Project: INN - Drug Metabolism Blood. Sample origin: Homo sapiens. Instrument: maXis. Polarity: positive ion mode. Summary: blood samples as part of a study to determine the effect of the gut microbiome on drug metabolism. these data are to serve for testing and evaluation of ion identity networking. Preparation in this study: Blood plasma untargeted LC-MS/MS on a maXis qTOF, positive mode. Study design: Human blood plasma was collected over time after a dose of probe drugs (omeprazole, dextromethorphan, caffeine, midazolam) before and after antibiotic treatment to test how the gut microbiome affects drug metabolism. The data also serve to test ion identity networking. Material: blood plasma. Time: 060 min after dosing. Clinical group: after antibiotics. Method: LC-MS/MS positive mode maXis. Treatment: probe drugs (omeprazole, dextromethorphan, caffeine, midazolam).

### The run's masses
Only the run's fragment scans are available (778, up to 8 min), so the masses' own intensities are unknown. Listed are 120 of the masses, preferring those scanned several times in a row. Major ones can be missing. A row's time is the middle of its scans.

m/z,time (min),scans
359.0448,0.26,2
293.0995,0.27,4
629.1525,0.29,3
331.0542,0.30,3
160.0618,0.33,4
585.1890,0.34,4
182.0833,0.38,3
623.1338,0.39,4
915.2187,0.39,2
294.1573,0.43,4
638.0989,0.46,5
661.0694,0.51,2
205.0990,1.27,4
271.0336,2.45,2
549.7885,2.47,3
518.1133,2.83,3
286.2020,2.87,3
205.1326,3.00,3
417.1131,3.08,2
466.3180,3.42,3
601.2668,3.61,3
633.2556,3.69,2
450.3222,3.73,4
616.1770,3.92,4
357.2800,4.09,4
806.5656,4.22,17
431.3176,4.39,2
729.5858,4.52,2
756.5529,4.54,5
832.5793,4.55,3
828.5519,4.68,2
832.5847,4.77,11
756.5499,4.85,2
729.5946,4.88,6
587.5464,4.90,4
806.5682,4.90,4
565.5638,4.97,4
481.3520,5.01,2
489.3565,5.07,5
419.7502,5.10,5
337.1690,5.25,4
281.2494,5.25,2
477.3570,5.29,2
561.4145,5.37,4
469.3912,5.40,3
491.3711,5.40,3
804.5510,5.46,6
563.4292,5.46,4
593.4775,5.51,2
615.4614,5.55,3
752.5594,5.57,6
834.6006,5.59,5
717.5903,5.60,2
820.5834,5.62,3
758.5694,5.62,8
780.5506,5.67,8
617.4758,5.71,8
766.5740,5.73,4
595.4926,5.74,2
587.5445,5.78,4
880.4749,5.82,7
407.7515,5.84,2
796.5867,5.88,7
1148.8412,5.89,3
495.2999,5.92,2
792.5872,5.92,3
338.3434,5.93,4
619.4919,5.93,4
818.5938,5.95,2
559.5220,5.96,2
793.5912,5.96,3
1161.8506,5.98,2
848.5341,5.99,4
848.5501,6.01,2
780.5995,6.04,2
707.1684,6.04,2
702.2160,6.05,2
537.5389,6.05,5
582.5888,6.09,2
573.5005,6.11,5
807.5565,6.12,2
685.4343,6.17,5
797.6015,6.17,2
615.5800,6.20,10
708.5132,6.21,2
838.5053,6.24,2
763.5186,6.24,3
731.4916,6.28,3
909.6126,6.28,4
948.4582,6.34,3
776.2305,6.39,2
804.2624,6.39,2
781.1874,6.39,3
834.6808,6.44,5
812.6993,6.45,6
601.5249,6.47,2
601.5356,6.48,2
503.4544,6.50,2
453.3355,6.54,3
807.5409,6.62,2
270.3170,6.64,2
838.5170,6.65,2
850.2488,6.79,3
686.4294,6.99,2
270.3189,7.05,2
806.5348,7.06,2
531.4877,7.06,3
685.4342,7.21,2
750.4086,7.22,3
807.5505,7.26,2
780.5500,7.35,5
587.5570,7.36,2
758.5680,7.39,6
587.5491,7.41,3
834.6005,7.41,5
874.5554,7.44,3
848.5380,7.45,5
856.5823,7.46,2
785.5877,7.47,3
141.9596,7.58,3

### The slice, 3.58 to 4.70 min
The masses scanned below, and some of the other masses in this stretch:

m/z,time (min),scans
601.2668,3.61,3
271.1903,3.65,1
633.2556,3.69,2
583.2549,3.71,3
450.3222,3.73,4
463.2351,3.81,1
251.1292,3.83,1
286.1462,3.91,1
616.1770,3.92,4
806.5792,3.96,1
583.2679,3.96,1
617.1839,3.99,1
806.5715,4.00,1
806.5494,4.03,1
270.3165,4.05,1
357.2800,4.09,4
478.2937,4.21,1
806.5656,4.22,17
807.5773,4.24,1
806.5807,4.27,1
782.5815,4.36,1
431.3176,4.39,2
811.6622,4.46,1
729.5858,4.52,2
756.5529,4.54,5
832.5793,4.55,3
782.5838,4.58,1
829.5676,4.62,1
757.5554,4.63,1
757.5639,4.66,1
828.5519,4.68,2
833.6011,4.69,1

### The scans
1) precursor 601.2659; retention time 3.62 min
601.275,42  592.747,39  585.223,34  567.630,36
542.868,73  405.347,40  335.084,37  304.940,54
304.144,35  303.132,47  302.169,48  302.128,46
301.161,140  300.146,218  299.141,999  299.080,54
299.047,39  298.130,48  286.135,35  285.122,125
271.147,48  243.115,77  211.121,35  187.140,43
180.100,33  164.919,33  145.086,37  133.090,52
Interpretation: Ion formula probably C33H37N4O7+. A better scan would help confirm this. Estimated probability 0.78.
Peaks: 301.161 = C22H21O+; 302.128 = C19H16N3O+

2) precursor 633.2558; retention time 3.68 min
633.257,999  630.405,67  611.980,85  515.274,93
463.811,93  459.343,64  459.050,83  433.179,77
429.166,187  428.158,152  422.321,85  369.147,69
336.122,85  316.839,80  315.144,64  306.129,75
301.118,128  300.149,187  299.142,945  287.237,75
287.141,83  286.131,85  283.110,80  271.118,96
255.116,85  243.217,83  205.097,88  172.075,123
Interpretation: Ion formula probably C33H37N4O9+. This spectrum alone may not be enough to confirm it. Estimated probability 0.58.
Peaks: 172.075 = C11H10NO+; 205.097 = C11H13N2O2+; 300.149 = C20H18N3+; 301.118 = C16H17N2O4+; 428.158 = C25H22N3O4+; 633.257 = C33H37N4O9+ (precursor)

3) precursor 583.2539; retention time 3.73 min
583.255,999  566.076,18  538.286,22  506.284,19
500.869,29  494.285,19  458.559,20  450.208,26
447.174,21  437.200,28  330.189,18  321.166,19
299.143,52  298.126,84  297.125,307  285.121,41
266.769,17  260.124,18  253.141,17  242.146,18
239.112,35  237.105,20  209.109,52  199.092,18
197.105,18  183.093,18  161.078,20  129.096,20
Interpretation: Ion formula probably C33H35N4O6+. Estimated probability 0.59.
Peaks: 183.093 = C12H11N2+; 199.092 = C5H15N2O6+; 209.109 = C14H13N2+; 237.105 = C15H13N2O+; 260.124 = C10H18N3O5+; 321.166 = C25H21+; 447.174 = C29H23N2O3+; 583.255 = C33H35N4O6+ (precursor)
Chance of each structure for C33H34N4O6 [M+H]+: C=CC1=C(C)C(=O)NC1=Cc1[nH]c(Cc2[nH]c3c(c2CCC(=O)O)C(C)C2=C(C=C)C(=O)NC2=C3)c(CCC(=O)O)c1C, p=0.08; COc1cn2c(c(Cc3c4n(cc(OC)c3=O)-c3c(ccnc3CC(C)C)C4O)c1=O)C(=O)c1ccnc(CC(C)C)c1-2 (in silico), p=0.04; not listed, p=0.88

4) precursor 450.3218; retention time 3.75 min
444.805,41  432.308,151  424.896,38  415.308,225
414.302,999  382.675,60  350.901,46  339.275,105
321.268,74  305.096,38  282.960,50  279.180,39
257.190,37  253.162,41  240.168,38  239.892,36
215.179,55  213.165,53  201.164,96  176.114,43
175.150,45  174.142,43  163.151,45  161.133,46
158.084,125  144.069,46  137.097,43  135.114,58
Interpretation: [M+H]+ of C26H43NO5; best candidate, uncertain: glycodeoxycholic acid, CC(CCC(=O)NCC(=O)O)C1CCC2C3CCC4CC(O)CCC4(C)C3CC(O)C12C. Estimated probability 0.58. Likely class: Steroids and steroid derivatives.
Peaks: 137.097 = C9H13O+; 161.133 = C12H17+; 175.150 = C13H19+; 201.164 = C15H21+; 213.165 = C16H21+; 215.179 = C16H23+; 414.302 = C26H40NO3+; 432.308 = C26H42NO4+
Chance of each structure for C26H43NO5 [M+H]+: glycodeoxycholic acid, CC(CCC(=O)NCC(=O)O)C1CCC2C3CCC4CC(O)CCC4(C)C3CC(O)C12C, p=0.58; Glycohyodeoxycholic acid, CC(CCC(=O)NCC(=O)O)C1CCC2C3CC(O)C4CC(O)CCC4(C)C3CCC12C, p=0.04; not listed, p=0.38

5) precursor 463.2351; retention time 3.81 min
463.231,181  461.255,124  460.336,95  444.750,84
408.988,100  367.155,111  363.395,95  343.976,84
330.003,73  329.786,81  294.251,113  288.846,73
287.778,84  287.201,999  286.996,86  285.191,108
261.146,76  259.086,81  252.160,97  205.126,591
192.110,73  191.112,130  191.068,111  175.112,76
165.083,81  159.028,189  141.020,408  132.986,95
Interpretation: Ion formula probably C25H35O8+. A better scan would help confirm this. Estimated probability 0.77.
Peaks: 141.020 = C6H5O4+; 159.028 = C6H7O5+; 175.112 = C12H15O+; 191.068 = C11H11O3+; 261.146 = C16H21O3+; 287.201 = C19H27O2+; 367.155 = C22H23O5+; 463.231 = C25H35O8+ (precursor)

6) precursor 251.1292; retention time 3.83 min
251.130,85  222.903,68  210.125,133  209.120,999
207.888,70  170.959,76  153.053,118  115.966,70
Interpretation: The ion is C14H19O4+. A better scan would help confirm this. Some main peaks are unassigned, so the spectrum may be mixed.

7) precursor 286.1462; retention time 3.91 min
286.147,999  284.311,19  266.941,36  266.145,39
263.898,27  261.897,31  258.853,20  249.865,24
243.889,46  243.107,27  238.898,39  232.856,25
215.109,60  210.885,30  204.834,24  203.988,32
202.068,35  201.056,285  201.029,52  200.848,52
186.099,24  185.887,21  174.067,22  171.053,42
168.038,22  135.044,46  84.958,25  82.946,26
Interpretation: The ion is C17H20NO3+. A better scan would help confirm this.

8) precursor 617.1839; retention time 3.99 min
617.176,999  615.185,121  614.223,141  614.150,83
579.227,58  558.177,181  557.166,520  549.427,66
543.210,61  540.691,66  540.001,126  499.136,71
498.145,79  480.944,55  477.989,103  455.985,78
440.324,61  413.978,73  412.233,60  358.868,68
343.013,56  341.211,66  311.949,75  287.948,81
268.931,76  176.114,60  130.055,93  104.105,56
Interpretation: Ion formula probably C28H34NaO14+.

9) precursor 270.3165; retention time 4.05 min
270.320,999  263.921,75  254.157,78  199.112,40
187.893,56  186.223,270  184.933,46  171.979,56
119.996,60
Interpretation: Candidate ion formulas, none certain: C18H40N+ 0.14.

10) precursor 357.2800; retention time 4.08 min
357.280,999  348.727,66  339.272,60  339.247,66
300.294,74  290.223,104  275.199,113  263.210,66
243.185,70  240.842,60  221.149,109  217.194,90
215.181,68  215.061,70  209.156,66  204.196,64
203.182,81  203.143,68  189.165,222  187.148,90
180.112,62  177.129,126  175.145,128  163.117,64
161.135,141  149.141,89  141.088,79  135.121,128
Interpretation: Ion formula probably C24H37O2+.

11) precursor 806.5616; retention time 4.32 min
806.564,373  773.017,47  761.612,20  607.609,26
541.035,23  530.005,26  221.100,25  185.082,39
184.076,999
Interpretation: Likely formula C46H80NO8P ([M+H]+, ion C46H81NO8P+). Estimated probability 0.75.
Peaks: 184.076 = C12H10NO+; 806.564 = C46H81NO8P+ (precursor)

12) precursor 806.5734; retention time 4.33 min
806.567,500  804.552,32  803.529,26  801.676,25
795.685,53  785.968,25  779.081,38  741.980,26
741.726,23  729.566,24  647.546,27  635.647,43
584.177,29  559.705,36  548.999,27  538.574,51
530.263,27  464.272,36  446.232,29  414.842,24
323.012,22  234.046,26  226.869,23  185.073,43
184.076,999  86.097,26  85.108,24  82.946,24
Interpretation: Lipid: PC 38:6 (C46H80NO8P, [M+H]+).

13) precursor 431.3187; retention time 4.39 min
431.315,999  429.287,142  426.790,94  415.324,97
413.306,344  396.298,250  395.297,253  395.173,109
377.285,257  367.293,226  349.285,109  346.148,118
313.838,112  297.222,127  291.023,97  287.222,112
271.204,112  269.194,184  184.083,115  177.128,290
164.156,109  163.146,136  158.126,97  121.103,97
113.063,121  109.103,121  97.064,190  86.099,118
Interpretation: Ion formula probably C27H43O4+.

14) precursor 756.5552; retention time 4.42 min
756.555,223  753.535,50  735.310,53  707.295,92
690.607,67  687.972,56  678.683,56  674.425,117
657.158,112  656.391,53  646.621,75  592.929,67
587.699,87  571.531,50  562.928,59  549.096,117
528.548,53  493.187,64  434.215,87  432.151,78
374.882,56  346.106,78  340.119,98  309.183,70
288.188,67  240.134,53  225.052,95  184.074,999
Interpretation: Level 3: PC 34:3 | C42H78NO8P | [M+H]+.
Peaks: 240.134 = C9H23NO4P+; 528.548 = C37H70N+; 756.555 = C42H79NO8P+ (precursor)

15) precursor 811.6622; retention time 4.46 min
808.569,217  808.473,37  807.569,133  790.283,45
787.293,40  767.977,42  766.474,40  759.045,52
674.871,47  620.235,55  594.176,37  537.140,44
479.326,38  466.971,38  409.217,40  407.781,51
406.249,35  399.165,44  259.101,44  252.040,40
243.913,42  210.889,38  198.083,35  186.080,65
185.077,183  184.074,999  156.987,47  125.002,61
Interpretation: Likely formula C47H91N2O6P ([M+H]+, ion C47H92N2O6P+). A better scan would help confirm this. Estimated probability 0.76.

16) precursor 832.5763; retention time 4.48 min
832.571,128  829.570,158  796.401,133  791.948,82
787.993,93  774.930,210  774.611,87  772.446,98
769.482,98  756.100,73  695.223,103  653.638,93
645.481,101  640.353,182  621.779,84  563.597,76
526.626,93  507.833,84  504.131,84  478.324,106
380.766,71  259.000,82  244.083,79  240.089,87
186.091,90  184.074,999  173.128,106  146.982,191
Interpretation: Tentatively the lipid PC 40:7 (C48H82NO8P, [M+H]+). A better scan would help confirm this. Estimated probability 0.67.
Peaks: 146.982 = C4H4O4P+; 186.091 = C12H12NO+; 240.089 = C11H14NO5+; 478.324 = C24H49NO6P+; 645.481 = C36H70O7P+

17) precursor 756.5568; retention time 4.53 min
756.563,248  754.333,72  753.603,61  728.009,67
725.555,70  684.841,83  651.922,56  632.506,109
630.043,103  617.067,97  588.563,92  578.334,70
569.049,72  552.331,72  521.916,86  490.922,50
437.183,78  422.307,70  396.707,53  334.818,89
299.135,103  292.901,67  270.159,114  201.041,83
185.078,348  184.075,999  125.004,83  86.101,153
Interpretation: Lipid: PC 34:3 (C42H78NO8P, [M+H]+).

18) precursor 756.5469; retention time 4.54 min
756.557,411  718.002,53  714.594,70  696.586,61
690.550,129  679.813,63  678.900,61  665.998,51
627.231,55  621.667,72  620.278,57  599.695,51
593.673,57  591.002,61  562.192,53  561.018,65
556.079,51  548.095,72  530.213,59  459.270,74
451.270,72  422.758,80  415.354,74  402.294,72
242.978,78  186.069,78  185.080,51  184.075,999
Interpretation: Likely formula C42H78NO8P ([M+H]+, ion C42H79NO8P+). Estimated probability 0.80. Likely class: Glycerophospholipids. A better scan would help confirm this.
Peaks: 415.354 = C28H47O2+; 690.550 = C38H77NO7P+; 756.557 = C42H79NO8P+ (precursor)

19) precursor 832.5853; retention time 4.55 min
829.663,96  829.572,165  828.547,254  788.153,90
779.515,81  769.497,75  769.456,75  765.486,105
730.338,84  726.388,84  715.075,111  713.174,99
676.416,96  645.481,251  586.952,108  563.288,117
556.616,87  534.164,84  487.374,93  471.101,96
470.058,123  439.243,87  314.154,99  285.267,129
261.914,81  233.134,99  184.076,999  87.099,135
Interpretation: PC 40:7, C48H82NO8P, [M+H]+; phosphatidylcholine by its class-specific fragments.
Peaks: 184.076 = C12H10NO+; 233.134 = C18H17+; 645.481 = C36H70O7P+

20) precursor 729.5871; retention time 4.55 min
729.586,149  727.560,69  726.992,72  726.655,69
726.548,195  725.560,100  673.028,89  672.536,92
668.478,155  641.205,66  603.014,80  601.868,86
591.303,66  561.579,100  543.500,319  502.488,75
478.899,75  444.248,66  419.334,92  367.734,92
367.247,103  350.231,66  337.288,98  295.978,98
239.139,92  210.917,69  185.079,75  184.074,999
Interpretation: SM 36:2;O2, C41H81N2O6P, [M+H]+; sphingomyelin by its class-specific fragments. Only the total of carbons and double bonds is known.
Peaks: 672.536 = C38H75NO6P+; 729.586 = C41H82N2O6P+ (precursor)

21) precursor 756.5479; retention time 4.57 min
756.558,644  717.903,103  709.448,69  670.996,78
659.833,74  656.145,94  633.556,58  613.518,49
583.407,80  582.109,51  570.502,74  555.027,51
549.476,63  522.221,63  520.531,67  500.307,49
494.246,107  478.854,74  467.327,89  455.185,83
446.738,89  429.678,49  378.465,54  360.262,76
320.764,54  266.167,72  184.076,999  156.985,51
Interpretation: Likely formula C42H78NO8P ([M+H]+, ion C42H79NO8P+). Estimated probability 0.79. Likely class: Glycerophospholipids. A better scan would help confirm this.
Peaks: 184.076 = C12H10NO+; 360.262 = C19H39NO3P+; 467.327 = C27H48O4P+; 756.558 = C42H79NO8P+ (precursor)

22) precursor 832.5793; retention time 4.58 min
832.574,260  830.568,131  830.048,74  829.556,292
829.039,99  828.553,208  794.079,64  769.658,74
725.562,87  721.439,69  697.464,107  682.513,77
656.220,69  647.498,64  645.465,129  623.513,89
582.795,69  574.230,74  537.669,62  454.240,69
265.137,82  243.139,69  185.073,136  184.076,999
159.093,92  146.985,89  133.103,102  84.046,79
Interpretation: Tentatively the lipid PC 40:7 (C48H82NO8P, [M+H]+). A better scan would help confirm this. Estimated probability 0.69.
Peaks: 84.046 = C4H6NO+; 133.103 = C10H13+; 146.985 = C4H4O4P+; 184.076 = C12H10NO+; 243.139 = C16H19O2+; 725.562 = C46H78O4P+

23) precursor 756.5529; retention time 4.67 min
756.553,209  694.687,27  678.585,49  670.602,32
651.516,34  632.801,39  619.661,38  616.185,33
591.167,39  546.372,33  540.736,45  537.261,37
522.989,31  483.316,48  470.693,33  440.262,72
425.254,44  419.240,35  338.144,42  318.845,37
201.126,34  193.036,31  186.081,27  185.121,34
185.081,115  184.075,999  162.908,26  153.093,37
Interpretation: Level 3: PC 34:3 | C42H78NO8P | [M+H]+.

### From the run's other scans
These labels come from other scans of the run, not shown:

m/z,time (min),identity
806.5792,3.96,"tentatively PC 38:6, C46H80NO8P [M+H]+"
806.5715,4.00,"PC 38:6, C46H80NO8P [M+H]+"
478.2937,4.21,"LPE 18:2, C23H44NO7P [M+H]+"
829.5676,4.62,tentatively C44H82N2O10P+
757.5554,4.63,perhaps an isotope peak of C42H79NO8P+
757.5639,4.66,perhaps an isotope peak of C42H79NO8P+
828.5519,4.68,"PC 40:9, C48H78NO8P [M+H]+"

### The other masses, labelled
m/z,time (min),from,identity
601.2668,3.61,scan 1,tentatively C33H37N4O7+
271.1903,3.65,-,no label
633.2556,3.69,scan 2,tentatively C33H37N4O9+
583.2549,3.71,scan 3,tentatively C33H35N4O6+
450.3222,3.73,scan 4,"tentatively glycodeoxycholic acid, C26H43NO5 [M+H]+"
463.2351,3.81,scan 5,tentatively C25H35O8+
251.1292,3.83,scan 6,probably C14H19O4+ (the spectrum may be mixed)
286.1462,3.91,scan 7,probably C17H20NO3+
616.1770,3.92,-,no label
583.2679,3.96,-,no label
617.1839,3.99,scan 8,tentatively C28H34NaO14+
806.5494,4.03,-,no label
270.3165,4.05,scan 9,no label
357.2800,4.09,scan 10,tentatively C24H37O2+
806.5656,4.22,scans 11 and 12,"PC 38:6, C46H80NO8P [M+H]+"
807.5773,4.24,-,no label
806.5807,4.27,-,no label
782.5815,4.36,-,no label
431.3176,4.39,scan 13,tentatively C27H43O4+
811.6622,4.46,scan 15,probably C47H91N2O6P [M+H]+
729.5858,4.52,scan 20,"SM 36:2;O2, C41H81N2O6P [M+H]+"
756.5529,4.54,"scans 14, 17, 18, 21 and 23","PC 34:3, C42H78NO8P [M+H]+"
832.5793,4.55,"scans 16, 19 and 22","PC 40:7, C48H82NO8P [M+H]+"
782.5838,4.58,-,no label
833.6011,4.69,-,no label